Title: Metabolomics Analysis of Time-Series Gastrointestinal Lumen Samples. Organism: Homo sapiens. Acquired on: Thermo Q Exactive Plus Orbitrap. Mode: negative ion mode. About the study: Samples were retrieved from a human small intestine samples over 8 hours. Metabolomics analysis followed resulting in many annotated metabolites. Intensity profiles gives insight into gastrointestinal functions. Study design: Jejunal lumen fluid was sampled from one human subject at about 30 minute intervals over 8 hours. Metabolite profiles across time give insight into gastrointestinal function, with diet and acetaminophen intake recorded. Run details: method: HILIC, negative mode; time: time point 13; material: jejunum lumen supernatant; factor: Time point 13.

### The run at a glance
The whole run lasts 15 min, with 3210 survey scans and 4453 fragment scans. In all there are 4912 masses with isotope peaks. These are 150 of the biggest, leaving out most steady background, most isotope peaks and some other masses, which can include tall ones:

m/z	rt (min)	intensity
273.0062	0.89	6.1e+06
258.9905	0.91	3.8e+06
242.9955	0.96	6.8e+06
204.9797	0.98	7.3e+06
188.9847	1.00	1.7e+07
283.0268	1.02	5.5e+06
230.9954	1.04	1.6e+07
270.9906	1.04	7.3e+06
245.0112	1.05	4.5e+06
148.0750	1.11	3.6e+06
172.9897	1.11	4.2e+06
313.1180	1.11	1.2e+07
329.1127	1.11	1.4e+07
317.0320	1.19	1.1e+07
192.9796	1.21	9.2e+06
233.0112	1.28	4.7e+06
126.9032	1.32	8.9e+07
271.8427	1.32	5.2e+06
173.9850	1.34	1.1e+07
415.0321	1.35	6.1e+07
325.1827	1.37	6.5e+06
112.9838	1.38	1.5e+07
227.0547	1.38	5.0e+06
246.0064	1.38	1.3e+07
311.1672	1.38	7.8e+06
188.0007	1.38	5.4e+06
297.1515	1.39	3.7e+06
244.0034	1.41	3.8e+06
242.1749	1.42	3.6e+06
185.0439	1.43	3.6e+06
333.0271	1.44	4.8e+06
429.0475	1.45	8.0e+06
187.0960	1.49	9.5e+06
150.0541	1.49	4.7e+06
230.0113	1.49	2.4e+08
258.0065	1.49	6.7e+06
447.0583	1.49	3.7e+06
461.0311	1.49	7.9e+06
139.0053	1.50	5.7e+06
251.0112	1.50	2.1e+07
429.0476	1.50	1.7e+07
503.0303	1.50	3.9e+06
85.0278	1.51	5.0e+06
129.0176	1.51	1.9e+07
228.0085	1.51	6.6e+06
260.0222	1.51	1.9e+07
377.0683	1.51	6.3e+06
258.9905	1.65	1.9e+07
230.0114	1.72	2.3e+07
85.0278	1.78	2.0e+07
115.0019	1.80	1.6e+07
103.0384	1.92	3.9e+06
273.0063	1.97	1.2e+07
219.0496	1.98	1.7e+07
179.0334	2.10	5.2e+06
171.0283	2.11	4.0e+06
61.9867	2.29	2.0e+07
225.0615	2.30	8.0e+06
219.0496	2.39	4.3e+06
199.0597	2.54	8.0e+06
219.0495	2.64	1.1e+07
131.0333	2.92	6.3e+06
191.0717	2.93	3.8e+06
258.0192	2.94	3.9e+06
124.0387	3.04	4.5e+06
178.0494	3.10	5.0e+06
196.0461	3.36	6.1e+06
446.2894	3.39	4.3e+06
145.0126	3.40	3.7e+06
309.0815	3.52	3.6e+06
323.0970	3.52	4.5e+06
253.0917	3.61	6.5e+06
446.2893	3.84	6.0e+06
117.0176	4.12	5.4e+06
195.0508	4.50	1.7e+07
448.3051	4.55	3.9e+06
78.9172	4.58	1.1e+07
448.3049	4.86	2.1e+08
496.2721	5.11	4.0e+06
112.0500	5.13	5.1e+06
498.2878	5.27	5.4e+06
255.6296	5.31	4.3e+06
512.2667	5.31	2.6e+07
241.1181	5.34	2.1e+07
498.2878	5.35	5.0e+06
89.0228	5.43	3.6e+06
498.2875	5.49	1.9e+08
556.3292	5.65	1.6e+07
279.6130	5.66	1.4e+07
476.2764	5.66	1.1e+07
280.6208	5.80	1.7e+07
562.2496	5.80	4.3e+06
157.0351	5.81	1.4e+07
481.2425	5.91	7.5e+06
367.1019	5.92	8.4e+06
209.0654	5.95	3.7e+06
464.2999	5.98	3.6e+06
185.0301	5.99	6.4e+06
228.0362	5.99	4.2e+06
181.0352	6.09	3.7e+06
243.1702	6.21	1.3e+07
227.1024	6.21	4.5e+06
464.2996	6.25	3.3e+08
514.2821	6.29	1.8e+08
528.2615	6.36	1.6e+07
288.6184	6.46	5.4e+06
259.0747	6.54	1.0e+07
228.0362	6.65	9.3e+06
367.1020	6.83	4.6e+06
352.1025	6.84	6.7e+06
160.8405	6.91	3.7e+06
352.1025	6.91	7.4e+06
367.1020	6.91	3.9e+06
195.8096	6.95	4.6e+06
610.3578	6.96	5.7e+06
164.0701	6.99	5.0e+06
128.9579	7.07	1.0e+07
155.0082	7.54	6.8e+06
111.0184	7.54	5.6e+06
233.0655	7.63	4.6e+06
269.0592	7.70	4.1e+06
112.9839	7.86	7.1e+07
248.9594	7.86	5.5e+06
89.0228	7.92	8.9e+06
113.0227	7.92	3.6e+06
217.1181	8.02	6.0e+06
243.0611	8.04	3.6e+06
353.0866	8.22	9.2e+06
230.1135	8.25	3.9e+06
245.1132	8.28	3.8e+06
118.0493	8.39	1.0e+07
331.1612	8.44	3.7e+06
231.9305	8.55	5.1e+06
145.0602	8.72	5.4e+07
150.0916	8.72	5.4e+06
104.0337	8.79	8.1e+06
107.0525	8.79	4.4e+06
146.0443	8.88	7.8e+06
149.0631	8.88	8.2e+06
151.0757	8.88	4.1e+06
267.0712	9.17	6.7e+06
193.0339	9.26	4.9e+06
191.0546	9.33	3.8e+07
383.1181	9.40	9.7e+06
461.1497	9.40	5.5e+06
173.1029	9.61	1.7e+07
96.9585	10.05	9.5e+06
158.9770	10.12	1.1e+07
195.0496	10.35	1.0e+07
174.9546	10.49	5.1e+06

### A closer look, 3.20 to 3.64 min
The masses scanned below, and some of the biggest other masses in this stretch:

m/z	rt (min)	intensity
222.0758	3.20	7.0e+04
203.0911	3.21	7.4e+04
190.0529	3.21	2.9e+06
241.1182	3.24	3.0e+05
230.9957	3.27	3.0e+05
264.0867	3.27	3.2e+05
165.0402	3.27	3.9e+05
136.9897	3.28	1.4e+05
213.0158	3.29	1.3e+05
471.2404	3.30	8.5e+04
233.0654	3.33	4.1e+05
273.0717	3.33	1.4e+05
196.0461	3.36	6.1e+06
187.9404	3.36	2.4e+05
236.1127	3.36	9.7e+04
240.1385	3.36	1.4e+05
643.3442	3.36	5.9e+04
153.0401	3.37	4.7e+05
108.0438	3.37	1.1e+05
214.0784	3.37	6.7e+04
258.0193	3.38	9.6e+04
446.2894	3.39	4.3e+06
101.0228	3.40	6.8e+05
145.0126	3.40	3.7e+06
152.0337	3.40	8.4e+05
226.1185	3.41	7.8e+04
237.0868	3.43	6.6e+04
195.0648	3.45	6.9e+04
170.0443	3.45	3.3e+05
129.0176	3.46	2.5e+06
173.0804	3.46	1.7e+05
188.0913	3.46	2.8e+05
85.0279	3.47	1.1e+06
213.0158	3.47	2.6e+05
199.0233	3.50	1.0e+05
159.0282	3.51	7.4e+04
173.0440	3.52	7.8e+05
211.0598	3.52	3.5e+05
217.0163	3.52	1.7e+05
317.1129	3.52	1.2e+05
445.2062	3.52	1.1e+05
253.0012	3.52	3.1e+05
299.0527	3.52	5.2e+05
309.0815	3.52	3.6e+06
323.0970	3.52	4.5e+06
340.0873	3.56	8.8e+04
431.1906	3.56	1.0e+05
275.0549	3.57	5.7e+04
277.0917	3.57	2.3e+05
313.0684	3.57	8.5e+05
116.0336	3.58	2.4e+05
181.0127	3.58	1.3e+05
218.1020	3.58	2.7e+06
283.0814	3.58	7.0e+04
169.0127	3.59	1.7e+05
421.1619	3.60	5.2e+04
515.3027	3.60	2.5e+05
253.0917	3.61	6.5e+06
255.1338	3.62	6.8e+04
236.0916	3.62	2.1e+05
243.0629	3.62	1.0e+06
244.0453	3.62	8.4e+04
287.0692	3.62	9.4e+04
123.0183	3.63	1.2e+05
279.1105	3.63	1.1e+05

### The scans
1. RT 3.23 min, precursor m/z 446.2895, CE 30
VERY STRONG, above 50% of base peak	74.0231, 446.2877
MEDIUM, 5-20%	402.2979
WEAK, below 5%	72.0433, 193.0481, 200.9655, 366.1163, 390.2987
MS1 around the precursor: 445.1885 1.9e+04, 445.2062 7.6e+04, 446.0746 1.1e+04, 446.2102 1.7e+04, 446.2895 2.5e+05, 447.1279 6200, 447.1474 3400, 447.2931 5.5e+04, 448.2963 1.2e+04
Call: C26H40NO5-; most likely C26H41NO5 as [M-H]-. No structure assigned.

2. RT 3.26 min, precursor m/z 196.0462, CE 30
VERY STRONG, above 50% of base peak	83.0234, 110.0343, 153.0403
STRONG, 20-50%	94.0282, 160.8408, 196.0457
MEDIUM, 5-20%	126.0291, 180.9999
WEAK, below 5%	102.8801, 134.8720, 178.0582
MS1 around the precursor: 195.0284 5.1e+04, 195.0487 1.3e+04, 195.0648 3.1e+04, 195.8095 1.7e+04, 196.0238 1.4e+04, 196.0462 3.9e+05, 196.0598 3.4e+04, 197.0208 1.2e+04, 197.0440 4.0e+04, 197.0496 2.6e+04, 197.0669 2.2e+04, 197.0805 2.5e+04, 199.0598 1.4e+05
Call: Ranked ion formulas (unconfirmed): C6H6N5O3-, score 0.87. Top candidate: [M-H]- of C6H7N5O3. Neutral losses: HNCO to 153.0403. By mass alone: 83.0234 C3H3N2O-.

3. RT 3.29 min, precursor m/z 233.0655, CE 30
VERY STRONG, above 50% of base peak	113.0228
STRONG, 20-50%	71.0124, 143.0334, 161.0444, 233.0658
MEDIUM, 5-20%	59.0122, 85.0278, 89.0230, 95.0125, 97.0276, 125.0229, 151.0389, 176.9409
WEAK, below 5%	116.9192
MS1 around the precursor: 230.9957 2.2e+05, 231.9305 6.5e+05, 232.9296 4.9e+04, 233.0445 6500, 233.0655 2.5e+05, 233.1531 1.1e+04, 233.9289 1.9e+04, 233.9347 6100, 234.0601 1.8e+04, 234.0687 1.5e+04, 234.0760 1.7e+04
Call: Ion formula C9H13O7-; adduct and structure open.

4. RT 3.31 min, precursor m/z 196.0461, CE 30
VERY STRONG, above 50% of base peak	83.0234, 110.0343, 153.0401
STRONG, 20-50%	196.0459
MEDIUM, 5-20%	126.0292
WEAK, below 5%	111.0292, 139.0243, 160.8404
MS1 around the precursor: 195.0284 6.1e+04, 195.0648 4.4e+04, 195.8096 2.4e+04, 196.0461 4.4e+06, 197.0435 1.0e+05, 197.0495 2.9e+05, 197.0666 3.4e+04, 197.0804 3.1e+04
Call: Ranked ion formulas (unconfirmed): C6H6N5O3-, score 0.89. Top candidate: [M-H]- of C6H7N5O3. Neutral losses: HNCO to 153.0401. By mass alone: 83.0234 C3H3N2O-.

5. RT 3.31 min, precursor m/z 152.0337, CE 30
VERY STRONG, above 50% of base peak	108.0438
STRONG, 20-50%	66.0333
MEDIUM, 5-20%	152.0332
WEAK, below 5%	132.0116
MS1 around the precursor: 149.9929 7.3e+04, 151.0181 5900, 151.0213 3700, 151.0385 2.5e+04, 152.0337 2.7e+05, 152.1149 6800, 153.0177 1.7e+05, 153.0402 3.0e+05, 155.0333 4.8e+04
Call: C7H6NO3-; most likely C7H7NO3 as [M-H]-. No structure assigned.
Candidates for C7H7NO3 [M-H]-, with the chance of each:
- 4-aminosalicylic acid, Nc1ccc(C(=O)O)c(O)c1: 0.14
- 3-amino-5-hydroxybenzoic acid, Nc1cc(O)cc(C(=O)O)c1: 0.09
- 5-acetyl-1H-pyrrole-3-carboxylic acid, CC(=O)c1cc(C(=O)O)c[nH]1: 0.07
- 7-oxo-1-azabicyclo[3.2.0]hept-2-ene-2-carboxylic acid, O=C(O)C1=CCC2CC(=O)N12: 0.04
- CC(=O)c1c[nH]cc1C(=O)O (in silico): 0.03
- not listed: 0.63

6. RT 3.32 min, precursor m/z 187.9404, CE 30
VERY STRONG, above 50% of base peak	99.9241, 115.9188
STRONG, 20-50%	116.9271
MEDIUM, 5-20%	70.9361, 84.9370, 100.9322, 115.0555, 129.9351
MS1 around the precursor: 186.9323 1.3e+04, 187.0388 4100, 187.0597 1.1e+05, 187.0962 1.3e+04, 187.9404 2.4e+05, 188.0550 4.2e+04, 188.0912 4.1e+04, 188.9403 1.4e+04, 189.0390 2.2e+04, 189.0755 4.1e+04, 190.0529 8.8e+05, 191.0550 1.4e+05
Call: Likely inorganic or metal-containing ion.

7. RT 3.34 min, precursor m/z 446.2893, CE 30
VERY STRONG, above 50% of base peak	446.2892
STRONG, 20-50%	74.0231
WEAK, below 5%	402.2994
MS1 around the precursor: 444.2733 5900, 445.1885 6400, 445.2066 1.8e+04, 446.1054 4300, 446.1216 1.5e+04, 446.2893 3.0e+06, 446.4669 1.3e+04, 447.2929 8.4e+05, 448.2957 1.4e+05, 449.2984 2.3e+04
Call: Tentative composition C26H40NO5-.
Candidates for C26H41NO5 [M-H]-, with the chance of each:
- 7-oxo-glycolithocholate, CC(CCC(=O)NCC(=O)O)C1CCC2C3C(=O)CC4CC(O)CCC4(C)C3CCC12C: 0.21
- CC(CCC(=O)NCC(=O)O)C1CCC2C3CCC4CC(=O)CCC4(C)C3CC(O)C12C (in silico): 0.04
- not listed: 0.75

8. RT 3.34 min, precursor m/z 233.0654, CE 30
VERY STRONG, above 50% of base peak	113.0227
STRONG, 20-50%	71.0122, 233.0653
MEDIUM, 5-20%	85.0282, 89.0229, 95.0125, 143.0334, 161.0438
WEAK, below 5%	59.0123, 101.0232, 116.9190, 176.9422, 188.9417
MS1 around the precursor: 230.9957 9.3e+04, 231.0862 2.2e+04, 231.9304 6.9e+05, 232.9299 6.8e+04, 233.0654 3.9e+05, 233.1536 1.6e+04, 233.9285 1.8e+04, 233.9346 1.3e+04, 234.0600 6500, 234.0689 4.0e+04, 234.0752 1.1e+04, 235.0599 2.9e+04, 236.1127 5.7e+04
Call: Ion formula C9H13O7-; adduct and structure open.

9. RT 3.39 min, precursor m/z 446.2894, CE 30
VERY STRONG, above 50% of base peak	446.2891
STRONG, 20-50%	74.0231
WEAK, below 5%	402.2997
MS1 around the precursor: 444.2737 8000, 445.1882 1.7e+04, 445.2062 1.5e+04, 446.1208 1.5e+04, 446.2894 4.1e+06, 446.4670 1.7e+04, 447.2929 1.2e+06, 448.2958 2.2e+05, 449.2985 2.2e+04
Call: C26H40NO5-; most likely C26H41NO5 as [M-H]-. No structure assigned.
Candidates for C26H41NO5 [M-H]-, with the chance of each:
- 7-oxo-glycolithocholate, CC(CCC(=O)NCC(=O)O)C1CCC2C3C(=O)CC4CC(O)CCC4(C)C3CCC12C: 0.20
- CC(CCC(=O)NCC(=O)O)C1CCC2C3CCC4CC(=O)CCC4(C)C3CC(O)C12C (in silico): 0.05
- not listed: 0.75

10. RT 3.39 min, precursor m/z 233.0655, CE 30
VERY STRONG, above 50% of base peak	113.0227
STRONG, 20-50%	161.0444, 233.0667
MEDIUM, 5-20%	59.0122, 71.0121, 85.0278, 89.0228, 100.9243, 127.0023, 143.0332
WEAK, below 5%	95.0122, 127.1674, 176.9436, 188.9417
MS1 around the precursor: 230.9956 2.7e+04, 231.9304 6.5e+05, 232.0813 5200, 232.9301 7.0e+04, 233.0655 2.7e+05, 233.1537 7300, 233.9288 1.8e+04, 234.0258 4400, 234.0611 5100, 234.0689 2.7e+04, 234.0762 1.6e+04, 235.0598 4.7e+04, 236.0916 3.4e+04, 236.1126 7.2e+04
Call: Ion formula C9H13O7-; adduct and structure open.

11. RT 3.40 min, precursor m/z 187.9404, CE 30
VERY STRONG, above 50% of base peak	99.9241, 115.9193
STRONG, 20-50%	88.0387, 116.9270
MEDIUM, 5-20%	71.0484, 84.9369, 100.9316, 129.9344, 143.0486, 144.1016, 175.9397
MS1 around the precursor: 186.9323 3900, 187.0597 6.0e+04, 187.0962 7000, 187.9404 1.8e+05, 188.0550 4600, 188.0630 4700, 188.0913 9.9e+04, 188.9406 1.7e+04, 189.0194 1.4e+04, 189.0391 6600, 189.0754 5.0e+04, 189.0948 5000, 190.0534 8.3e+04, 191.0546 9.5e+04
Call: Likely inorganic or metal-containing ion.

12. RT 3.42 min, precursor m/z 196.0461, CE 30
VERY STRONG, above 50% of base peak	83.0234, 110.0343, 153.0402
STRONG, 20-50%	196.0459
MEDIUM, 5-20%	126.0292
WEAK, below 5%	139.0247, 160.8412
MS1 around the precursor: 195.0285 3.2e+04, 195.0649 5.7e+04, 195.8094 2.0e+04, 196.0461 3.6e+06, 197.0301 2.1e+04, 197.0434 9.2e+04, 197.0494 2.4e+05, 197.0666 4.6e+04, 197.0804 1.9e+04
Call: Ranked ion formulas (unconfirmed): C6H6N5O3-, score 0.87. Top candidate: [M-H]- of C6H7N5O3. Neutral losses: HNCO to 153.0402. By mass alone: 83.0234 C3H3N2O-.

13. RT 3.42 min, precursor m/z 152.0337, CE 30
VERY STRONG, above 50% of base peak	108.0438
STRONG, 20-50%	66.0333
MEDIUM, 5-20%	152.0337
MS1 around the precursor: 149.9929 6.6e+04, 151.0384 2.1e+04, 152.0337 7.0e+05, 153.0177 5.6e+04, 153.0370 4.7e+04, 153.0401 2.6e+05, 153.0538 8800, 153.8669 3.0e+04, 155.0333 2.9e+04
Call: C7H6NO3-; most likely C7H7NO3 as [M-H]-. No structure assigned.
Candidates for C7H7NO3 [M-H]-, with the chance of each:
- 4-aminosalicylic acid, Nc1ccc(C(=O)O)c(O)c1: 0.14
- 3-amino-5-hydroxybenzoic acid, Nc1cc(O)cc(C(=O)O)c1: 0.09
- 5-acetyl-1H-pyrrole-3-carboxylic acid, CC(=O)c1cc(C(=O)O)c[nH]1: 0.07
- 7-oxo-1-azabicyclo[3.2.0]hept-2-ene-2-carboxylic acid, O=C(O)C1=CCC2CC(=O)N12: 0.04
- CC(=O)c1c[nH]cc1C(=O)O (in silico): 0.03
- not listed: 0.63

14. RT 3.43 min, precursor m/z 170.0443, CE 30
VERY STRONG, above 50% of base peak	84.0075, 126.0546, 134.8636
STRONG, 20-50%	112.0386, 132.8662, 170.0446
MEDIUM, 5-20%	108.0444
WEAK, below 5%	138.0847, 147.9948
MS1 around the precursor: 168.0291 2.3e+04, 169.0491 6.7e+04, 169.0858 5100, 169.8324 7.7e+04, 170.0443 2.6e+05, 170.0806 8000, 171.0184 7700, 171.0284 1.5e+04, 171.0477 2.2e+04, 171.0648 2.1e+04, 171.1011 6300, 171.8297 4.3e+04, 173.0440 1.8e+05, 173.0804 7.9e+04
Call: Tentative composition C7H8NO4-. This ion alone may not settle the call.

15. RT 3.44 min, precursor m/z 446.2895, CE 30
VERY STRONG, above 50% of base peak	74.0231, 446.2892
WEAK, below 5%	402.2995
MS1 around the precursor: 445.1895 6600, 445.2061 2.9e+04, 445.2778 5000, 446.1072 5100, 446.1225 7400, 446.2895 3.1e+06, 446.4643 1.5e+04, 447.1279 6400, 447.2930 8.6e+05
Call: C26H40NO5-; most likely C26H41NO5 as [M-H]-. No structure assigned.
Candidates for C26H41NO5 [M-H]-, with the chance of each:
- 7-oxo-glycolithocholate, CC(CCC(=O)NCC(=O)O)C1CCC2C3C(=O)CC4CC(O)CCC4(C)C3CCC12C: 0.20
- CC(CCC(=O)NCC(=O)O)C1CCC2C3CCC4CC(=O)CCC4(C)C3CC(O)C12C (in silico): 0.05
- not listed: 0.75

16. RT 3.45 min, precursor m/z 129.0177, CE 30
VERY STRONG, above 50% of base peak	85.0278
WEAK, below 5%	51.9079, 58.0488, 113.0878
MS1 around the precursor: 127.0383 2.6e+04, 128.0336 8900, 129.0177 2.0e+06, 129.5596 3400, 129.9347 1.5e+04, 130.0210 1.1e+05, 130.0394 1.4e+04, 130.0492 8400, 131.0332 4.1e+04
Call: Tentative composition C5H5O4-.
Candidates for C5H6O4 [M-H]-, with the chance of each:
- Itaconic acid, C=C(CC(=O)O)C(=O)O: 0.27
- not listed: 0.73

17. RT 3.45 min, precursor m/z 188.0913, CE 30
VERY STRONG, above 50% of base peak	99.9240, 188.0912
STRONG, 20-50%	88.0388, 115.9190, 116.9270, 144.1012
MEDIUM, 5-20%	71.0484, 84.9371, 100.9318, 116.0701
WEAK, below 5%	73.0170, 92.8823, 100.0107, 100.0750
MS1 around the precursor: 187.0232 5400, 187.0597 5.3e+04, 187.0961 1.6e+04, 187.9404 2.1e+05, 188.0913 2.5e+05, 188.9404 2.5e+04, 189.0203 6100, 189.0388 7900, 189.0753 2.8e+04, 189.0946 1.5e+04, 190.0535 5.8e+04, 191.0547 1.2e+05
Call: C8H14NO4-; most likely C8H15NO4 as [M-H]-. No structure assigned.

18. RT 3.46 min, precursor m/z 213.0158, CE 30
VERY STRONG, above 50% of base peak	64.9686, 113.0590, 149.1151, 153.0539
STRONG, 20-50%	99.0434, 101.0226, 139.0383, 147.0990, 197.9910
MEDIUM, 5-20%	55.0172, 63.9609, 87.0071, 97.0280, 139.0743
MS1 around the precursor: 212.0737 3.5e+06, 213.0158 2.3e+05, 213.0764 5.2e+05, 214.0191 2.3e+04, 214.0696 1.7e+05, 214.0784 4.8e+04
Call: Ion formula C6H10ClO6-; adduct and structure open. A better scan would help confirm this. The spectrum may be mixed.

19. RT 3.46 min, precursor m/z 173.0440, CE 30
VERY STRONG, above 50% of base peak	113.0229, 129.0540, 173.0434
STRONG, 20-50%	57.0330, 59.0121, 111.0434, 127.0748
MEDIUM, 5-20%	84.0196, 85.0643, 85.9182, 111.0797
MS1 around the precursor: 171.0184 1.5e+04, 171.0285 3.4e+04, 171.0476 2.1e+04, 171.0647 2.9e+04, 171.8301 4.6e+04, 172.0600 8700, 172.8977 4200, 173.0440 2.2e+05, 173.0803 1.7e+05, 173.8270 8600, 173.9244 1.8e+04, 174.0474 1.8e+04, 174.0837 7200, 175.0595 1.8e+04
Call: Ion formula C7H9O5-; adduct and structure open.

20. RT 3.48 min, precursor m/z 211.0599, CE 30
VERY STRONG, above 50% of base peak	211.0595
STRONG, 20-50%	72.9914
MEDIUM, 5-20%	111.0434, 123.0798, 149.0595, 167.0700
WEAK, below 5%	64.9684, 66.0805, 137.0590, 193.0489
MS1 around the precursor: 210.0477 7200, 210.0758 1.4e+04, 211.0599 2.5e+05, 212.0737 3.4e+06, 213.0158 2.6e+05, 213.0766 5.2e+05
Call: C10H11O5-; most likely C10H12O5 as [M-H]-. No structure assigned.

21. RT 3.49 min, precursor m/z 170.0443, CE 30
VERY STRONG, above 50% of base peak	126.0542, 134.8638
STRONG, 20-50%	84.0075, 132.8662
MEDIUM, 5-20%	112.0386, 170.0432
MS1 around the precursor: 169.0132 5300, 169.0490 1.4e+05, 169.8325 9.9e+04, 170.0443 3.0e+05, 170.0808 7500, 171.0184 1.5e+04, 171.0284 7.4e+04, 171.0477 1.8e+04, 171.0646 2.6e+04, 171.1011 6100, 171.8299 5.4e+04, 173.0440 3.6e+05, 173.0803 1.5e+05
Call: Tentative composition C7H8NO4-. This ion alone may not settle the call. Some main peaks are unassigned, so the spectrum may be mixed.

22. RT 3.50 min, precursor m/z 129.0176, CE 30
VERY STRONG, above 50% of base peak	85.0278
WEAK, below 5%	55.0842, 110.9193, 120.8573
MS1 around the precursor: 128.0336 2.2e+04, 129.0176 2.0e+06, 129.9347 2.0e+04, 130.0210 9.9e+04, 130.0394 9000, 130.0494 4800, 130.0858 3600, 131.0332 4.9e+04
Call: Tentative composition C5H5O4-.
Candidates for C5H6O4 [M-H]-, with the chance of each:
- Itaconic acid, C=C(CC(=O)O)C(=O)O: 0.27
- not listed: 0.73

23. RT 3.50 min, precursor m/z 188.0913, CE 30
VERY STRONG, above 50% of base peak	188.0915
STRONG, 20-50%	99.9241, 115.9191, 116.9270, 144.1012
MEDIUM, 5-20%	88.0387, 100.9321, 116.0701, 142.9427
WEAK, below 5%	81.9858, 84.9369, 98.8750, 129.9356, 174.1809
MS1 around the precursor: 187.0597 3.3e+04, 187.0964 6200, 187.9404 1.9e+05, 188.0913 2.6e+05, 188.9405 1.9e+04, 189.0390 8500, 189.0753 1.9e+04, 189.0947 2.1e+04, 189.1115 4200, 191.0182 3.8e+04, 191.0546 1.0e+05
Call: C8H14NO4-; most likely C8H15NO4 as [M-H]-. No structure assigned.

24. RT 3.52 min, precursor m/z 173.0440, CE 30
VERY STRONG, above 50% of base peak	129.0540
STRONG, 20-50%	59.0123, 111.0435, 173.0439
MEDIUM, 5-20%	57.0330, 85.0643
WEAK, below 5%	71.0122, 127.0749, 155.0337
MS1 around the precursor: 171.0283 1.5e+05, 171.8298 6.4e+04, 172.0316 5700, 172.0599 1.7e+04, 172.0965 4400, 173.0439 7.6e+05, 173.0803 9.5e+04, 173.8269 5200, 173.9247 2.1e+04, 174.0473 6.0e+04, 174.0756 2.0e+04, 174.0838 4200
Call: Ion formula C7H9O5-; adduct and structure open.

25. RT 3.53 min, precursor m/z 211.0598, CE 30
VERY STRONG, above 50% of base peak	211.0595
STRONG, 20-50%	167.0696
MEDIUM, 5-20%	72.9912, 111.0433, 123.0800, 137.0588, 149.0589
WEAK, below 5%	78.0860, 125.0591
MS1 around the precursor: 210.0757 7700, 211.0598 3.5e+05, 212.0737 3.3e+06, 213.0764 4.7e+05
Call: C10H11O5-; most likely C10H12O5 as [M-H]-. No structure assigned.

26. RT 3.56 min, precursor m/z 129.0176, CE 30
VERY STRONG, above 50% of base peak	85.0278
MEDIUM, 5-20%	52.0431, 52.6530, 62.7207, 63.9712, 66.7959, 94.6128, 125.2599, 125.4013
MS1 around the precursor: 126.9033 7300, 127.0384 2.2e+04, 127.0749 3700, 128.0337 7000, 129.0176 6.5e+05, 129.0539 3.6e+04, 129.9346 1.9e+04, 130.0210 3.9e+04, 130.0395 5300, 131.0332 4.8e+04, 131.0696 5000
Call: Tentative composition C5H5O4-. Some main peaks are unassigned, so the spectrum may be mixed.

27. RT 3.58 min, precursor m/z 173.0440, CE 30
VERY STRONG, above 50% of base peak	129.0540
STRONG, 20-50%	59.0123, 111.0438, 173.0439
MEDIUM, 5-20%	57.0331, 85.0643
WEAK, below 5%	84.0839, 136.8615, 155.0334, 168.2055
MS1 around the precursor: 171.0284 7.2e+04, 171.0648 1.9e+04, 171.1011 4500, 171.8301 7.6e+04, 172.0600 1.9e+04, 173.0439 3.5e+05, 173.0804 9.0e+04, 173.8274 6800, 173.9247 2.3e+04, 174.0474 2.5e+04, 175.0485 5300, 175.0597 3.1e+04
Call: Ion formula C7H9O5-; adduct and structure open.

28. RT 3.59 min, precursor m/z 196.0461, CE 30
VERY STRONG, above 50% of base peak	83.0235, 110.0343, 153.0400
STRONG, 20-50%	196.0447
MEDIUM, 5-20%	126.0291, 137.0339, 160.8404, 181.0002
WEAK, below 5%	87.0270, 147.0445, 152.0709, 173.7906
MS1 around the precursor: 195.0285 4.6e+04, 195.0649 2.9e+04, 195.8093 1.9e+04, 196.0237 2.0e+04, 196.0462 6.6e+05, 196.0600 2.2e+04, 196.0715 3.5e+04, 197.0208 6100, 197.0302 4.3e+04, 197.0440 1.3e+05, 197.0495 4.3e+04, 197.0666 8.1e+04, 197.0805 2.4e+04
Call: Formula C6H7N5O3 ([M-H]-), rings plus double bonds: 6. No structure assigned.

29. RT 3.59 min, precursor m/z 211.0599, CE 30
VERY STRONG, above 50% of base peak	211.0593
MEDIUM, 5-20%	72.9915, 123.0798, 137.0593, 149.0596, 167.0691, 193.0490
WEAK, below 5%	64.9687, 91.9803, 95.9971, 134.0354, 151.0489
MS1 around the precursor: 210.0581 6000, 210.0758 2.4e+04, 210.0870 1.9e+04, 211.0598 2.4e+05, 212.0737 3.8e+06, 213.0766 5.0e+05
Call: C10H11O5-; most likely C10H12O5 as [M-H]-. No structure assigned.

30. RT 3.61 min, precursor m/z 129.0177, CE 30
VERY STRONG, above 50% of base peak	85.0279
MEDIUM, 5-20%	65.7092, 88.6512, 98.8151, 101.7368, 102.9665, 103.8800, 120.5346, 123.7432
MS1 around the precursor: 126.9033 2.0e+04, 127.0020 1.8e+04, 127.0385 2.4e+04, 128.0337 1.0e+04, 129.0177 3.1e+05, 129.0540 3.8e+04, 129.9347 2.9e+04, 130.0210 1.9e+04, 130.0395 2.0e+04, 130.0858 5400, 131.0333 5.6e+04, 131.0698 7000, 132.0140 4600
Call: Tentative composition C5H5O4-. Some main peaks are unassigned, so the spectrum may be mixed.

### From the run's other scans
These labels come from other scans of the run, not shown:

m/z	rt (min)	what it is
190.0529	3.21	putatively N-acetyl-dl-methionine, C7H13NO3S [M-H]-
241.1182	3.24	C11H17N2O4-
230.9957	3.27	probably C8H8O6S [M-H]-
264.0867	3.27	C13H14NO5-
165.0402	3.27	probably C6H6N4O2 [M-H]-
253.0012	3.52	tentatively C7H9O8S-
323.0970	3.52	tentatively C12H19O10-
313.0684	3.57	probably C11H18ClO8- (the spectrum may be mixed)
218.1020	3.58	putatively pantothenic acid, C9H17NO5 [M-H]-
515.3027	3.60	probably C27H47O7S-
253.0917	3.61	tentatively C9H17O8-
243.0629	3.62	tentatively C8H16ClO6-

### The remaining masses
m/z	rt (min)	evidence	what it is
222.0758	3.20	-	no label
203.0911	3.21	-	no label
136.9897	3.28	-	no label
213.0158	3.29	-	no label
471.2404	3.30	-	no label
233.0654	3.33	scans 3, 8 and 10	C9H13O7-
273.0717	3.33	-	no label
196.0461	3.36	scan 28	probably C6H7N5O3 [M-H]-
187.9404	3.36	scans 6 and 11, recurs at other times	probably an inorganic or metal-containing ion (perhaps background, or a peak's tail)
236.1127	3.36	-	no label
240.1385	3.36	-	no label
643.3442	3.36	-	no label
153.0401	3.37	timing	probably an in-source fragment of the molecule that gives 196.0461 (C6H7N5O3)
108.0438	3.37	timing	probably an in-source fragment of the molecule that gives 152.0337 (C7H7NO3)
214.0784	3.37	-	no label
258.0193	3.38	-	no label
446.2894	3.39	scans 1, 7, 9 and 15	probably C26H41NO5 [M-H]-
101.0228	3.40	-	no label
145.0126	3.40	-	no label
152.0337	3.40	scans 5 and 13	probably C7H7NO3 [M-H]-
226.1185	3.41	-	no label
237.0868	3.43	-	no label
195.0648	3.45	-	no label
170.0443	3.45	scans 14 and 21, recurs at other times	tentatively C7H8NO4- (perhaps background, or a peak's tail)
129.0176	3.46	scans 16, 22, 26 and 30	tentatively C5H5O4-
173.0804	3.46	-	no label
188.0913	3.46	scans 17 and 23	probably C8H15NO4 [M-H]-
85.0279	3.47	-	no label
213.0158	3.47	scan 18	probably C6H10ClO6- (the spectrum may be mixed)
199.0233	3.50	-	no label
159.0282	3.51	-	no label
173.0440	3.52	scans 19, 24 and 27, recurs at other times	C7H9O5- (perhaps background, or a peak's tail)
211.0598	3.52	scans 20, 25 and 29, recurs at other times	probably C10H12O5 [M-H]- (perhaps background, or a peak's tail)
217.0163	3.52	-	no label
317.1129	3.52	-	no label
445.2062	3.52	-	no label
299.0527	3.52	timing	probably [M+Cl]- of the molecule that gives 323.0970 (tentatively C10H16O8)
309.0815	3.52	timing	probably [M+HCOO]- of the molecule that gives 323.0970 (tentatively C10H16O8)
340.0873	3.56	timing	probably [M+NO3]- of the molecule that gives 313.0684 (C11H18O8)
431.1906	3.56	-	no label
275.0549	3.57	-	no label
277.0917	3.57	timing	probably [M-H]- of the molecule that gives 313.0684 (C11H18O8)
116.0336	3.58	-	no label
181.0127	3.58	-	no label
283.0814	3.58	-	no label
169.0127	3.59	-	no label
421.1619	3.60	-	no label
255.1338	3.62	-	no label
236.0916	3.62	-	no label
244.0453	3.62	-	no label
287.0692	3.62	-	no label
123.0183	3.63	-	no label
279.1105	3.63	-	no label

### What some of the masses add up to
- At 3.36 min, 2 masses probably come from one molecule, C6H7N5O3: 196.0461 [M-H]- and 153.0401 fragment.
- At 3.40 min, 2 masses probably come from one molecule, C7H7NO3: 152.0337 [M-H]- and 108.0438 fragment.
- At 3.52 min, 3 masses probably come from one molecule, C10H16O8: 323.0970 [M+CH3COO]-, 309.0815 [M+HCOO]- and 299.0527 [M+Cl]-.
- At 3.57 min, 3 masses probably come from one molecule, C11H18O8: 313.0684 [M+Cl]-, 277.0917 [M-H]- and 340.0873 [M+NO3]-.